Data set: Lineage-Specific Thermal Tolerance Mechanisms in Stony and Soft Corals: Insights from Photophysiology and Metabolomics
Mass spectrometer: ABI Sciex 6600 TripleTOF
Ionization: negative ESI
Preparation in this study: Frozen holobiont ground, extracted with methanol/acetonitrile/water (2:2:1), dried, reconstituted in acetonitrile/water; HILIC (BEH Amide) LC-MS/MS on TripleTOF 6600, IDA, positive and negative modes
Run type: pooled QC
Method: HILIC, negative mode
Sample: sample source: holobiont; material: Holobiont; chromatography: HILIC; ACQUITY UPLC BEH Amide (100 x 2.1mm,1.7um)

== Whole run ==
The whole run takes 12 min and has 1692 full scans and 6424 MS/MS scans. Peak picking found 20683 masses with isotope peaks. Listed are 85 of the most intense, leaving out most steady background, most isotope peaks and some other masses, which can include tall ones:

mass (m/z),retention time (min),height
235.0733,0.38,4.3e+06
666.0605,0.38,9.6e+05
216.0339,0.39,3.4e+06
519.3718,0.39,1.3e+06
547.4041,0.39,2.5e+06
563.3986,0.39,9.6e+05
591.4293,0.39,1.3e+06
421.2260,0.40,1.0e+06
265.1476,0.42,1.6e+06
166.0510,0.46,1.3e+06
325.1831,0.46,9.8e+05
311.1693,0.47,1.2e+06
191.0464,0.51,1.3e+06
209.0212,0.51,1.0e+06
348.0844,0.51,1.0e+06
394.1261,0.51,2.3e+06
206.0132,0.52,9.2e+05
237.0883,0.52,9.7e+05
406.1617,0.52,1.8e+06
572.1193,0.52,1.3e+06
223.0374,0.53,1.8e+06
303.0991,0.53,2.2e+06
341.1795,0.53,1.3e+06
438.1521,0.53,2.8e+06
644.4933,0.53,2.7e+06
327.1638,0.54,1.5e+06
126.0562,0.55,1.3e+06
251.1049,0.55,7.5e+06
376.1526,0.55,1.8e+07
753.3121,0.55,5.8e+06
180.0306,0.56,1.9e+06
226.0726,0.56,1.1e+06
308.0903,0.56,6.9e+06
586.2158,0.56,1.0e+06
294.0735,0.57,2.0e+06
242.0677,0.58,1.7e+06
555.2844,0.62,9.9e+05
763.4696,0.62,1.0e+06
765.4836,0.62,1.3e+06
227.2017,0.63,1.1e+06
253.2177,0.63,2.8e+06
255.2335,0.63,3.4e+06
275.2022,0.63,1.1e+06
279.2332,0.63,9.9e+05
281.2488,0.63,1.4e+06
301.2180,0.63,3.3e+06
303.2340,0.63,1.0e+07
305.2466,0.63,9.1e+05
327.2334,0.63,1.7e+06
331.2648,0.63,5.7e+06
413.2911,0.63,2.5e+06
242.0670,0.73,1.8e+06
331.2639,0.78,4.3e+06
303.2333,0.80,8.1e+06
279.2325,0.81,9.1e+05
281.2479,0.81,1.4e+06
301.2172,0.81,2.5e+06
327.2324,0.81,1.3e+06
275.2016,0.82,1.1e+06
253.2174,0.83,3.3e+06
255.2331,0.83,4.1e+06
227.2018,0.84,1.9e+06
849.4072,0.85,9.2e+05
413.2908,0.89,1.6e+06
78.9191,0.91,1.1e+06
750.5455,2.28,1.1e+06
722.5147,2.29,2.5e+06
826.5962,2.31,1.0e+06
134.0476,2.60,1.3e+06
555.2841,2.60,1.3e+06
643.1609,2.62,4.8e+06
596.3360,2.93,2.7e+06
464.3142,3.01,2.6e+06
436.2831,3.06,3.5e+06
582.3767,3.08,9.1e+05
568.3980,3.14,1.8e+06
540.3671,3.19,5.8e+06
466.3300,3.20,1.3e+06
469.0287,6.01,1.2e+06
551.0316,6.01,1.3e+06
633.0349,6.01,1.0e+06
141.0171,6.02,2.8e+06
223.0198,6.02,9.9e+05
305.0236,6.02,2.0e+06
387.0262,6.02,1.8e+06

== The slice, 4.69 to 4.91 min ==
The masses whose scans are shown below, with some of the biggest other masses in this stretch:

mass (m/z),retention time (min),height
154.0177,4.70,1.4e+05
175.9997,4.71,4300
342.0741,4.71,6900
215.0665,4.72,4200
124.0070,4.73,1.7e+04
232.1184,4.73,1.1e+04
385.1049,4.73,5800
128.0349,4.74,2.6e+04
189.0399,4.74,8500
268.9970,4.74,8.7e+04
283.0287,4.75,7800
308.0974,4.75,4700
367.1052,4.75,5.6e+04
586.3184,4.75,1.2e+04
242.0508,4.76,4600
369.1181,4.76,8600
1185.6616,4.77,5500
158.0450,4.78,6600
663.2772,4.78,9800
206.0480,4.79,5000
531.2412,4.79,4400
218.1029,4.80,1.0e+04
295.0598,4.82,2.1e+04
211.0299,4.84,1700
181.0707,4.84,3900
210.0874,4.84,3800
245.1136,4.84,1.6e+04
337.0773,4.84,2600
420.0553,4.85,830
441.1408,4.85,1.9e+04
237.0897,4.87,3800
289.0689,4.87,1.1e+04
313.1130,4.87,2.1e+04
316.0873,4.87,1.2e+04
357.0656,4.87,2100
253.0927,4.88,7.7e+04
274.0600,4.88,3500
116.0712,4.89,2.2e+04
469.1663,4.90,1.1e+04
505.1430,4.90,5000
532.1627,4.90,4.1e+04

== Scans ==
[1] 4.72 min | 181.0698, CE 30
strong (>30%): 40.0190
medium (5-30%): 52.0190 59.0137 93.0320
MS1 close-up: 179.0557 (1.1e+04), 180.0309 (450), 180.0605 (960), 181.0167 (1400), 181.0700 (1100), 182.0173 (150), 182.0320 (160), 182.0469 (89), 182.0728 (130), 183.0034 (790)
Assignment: Ion formula C6H13O6-; adduct and structure open. This scan alone may not settle the call. Much of the strong signal is not assigned to this ion. The spectrum may be mixed.

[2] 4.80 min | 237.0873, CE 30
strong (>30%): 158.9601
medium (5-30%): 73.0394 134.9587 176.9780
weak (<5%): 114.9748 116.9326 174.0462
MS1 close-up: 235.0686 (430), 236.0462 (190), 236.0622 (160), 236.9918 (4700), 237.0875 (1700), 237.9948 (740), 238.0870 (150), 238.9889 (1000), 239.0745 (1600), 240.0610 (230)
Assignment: Ion formula probably C11H13N2O4-. Much of the strong signal is not assigned to this ion. The spectrum may be mixed.

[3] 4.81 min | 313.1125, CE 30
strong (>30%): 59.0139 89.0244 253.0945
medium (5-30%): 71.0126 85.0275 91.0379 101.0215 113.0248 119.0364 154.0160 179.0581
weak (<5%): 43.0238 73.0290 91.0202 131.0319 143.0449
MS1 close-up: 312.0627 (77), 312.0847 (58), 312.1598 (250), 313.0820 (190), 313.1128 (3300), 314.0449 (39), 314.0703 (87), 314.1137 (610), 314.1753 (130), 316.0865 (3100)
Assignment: Assigned ions: 253.0945 C9H17O8-, 113.0248 C5H5O3-, 89.0244 C3H5O3-, 71.0126 C3H3O2-, 59.0139 C2H3O2-. Ion formula C11H21O10-; adduct and structure open. Estimated probability 1.00.

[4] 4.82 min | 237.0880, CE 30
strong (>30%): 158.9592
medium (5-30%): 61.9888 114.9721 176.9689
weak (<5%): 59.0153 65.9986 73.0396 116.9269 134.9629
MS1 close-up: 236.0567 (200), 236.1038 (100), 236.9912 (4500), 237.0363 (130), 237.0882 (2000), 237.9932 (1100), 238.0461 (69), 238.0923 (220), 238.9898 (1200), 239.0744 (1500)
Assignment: Ion formula probably C11H13N2O4-. Much of the strong signal is not assigned to this ion. The spectrum may be mixed.

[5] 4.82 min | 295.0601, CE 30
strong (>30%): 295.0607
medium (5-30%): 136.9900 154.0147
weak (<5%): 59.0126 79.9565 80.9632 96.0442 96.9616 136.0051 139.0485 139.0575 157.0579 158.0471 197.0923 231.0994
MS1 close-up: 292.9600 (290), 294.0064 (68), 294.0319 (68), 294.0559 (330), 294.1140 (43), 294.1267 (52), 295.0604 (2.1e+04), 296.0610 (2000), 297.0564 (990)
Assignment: Assigned ions: 154.0147 C6H4NO4-, 136.9900 C3H5O4S-. Ion formula probably C9H15N2O7S-. Estimated probability 0.50.

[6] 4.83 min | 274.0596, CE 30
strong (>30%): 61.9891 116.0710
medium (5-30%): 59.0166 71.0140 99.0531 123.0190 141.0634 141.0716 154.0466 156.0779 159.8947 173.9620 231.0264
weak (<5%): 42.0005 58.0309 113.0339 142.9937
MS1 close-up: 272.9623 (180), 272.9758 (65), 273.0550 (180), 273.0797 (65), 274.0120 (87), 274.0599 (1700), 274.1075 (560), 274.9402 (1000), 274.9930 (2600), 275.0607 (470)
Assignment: Low-mass fragments fit 116.0710 C5H10NO2-, 71.0140 C3H3O2-.

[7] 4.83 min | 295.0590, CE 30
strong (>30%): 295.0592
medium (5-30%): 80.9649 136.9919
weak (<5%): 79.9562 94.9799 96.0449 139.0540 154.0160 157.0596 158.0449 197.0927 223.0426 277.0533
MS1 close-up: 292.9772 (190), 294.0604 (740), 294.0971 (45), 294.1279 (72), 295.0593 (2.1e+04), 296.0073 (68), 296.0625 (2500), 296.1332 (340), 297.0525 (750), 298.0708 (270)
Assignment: Fragment formulas: 197.0927 C9H13N2O3-, 154.0160 C3H8NO4S-, 136.9919 C3H5O4S-, 80.9649 HO3S-. Ion formula probably C9H15N2O7S-. Estimated probability 0.50.

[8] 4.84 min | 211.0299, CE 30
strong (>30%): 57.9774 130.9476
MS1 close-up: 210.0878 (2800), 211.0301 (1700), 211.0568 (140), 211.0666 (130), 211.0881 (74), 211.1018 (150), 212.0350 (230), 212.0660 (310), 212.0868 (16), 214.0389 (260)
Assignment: Ion formula C7H7N4O2S-; adduct and structure open. This scan alone may not settle the call. Much of the strong signal is not assigned to this ion.

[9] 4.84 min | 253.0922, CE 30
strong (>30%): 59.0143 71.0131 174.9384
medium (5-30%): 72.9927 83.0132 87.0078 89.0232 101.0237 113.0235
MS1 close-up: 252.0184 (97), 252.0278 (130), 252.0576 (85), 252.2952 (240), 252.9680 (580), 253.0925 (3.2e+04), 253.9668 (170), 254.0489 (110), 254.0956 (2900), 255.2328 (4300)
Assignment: Elutes with scan 3, and together they fit one molecule, C9H18O8, as [M+CH3COO]- there and [M-H]- here. So this ion is probably C9H17O8-.
Chance of each structure: 2-(alpha-galactosyl)glycerol, OCC(CO)OC1OC(CO)C(O)C(O)C1O as [M-H]-: 0.25; OCC(O)COC1OC(CO)C(O)C(O)C1O as [M-H]-: 0.16; Eleutheroside C, CCOC1OC(CO)C(O)C(O)C1O as [M+HCOO]-: 0.03; other: 0.56

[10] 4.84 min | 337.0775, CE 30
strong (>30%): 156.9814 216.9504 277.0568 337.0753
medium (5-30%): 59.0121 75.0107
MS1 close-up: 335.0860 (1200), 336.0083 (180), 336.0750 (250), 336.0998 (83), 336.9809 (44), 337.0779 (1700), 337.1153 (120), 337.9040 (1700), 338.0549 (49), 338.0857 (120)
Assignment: Ion formula probably C12H17O11-. This scan alone may not settle the call. Much of the strong signal is not assigned to this ion.

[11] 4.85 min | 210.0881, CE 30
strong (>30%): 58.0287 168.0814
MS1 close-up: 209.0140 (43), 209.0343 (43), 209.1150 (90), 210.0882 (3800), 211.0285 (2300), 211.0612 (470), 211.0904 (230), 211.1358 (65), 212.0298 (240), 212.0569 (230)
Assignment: Ion formula C9H12N3O3-; adduct and structure open. This scan alone may not settle the call. Much of the strong signal is not assigned to this ion.

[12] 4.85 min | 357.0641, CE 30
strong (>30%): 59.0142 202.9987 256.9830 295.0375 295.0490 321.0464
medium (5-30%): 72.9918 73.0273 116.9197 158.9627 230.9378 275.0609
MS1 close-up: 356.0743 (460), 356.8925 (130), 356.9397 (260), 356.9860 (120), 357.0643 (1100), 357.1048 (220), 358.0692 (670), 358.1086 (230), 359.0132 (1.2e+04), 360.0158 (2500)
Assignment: Low-mass fragments fit 72.9918 C2HO3-, 59.0142 C2H3O2-.

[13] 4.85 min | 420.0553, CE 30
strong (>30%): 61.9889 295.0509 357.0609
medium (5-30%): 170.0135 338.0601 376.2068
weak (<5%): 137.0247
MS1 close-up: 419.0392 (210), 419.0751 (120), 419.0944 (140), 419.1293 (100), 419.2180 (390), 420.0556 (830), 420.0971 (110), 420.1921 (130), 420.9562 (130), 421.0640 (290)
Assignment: Not annotated.

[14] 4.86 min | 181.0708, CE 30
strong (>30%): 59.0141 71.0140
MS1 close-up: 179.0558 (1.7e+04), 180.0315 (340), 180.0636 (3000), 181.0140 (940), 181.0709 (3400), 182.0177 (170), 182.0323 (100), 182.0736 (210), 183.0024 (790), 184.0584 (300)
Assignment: Ion C6H13O6-, likely [M-H]- of C6H14O6; structure open. This scan alone may not settle the call. Estimated probability 0.88.
Chance of each structure for C6H14O6 [M-H]-: Mannitol, OCC(O)C(O)C(O)C(O)CO: 0.37; 3-(hydroxymethyl)pentane-1,2,3,4,5-pentol, OCC(O)C(O)(CO)C(O)CO: 0.04; 3-[(1S)-1,2-dihydroxyethoxy]butane-1,2,4-triol, OCC(O)OC(CO)C(O)CO: 0.03; other: 0.56

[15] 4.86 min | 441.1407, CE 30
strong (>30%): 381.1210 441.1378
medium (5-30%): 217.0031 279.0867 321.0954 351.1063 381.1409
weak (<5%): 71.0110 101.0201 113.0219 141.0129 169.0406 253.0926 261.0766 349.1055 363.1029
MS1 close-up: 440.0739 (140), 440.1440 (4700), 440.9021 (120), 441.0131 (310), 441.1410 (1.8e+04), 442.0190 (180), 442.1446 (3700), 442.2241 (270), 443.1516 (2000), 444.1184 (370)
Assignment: Ion formula C20H25O11-; adduct and structure open. This scan alone may not settle the call. Estimated probability 0.94.

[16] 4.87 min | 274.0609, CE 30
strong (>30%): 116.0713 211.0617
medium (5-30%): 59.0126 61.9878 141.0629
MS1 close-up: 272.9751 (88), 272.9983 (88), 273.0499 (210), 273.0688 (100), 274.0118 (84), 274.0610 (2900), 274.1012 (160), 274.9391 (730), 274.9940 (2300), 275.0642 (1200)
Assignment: Low-mass fragments fit 116.0713 C5H10NO2-, 59.0126 C2H3O2-.

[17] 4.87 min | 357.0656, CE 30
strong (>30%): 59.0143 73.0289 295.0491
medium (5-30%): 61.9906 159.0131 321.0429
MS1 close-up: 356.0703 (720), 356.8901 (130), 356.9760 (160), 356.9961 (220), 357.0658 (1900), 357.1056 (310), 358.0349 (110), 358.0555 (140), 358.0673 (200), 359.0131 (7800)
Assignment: Ranked ion formulas (unconfirmed): C15H17O8S- 0.62; C11H17O13- 0.32. Precursor loses 2 H2O to 321.0429. Low-mass fragments fit 73.0289 C3H5O2-, 59.0143 C2H3O2-.

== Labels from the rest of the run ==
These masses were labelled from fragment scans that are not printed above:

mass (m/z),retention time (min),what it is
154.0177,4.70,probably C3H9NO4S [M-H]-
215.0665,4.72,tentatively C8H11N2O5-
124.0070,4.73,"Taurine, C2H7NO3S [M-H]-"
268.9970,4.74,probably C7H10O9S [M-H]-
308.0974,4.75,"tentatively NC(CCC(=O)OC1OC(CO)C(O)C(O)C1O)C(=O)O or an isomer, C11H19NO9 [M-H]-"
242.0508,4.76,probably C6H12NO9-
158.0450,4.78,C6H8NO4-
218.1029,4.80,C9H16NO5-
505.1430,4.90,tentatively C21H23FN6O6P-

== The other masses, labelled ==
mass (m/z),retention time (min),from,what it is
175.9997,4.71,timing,probably [M+Na-2H]- of the molecule that gives 154.0177 (C3H9NO4S)
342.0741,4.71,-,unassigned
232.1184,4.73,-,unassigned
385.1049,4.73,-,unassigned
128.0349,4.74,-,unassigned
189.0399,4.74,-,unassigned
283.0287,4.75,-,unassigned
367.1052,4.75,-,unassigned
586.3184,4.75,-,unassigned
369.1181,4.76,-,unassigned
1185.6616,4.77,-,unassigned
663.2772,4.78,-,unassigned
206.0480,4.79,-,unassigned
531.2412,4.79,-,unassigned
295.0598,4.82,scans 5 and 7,tentatively C9H15N2O7S-
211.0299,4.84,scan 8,probably C7H7N4O2S- (the spectrum may be mixed)
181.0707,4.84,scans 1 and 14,probably C6H14O6 [M-H]-
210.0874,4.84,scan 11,probably C9H12N3O3- (the spectrum may be mixed)
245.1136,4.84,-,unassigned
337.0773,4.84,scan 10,tentatively C12H17O11- (the spectrum may be mixed)
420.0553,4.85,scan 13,unassigned
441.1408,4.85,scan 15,probably C20H25O11-
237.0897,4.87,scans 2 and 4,tentatively C11H13N2O4- (the spectrum may be mixed)
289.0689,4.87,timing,probably [M+Cl]- of the molecule that gives 253.0927 (C9H18O8)
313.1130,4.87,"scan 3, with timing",probably [M+CH3COO]- of the molecule that gives 253.0927 (C9H18O8)
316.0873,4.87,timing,probably [M+NO3]- of the molecule that gives 253.0927 (C9H18O8)
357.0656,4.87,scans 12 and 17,unassigned
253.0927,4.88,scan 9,probably C9H18O8 [M-H]-
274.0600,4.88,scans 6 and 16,unassigned
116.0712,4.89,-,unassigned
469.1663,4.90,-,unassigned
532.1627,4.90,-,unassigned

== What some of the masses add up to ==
- At 4.70 min, 2 masses probably come from one molecule, C3H9NO4S: 154.0177 [M-H]- and 175.9997 [M+Na-2H]-.
- At 4.88 min, 4 masses probably come from one molecule, C9H18O8: 253.0927 [M-H]-, 313.1130 [M+CH3COO]-, 289.0689 [M+Cl]- and 316.0873 [M+NO3]-.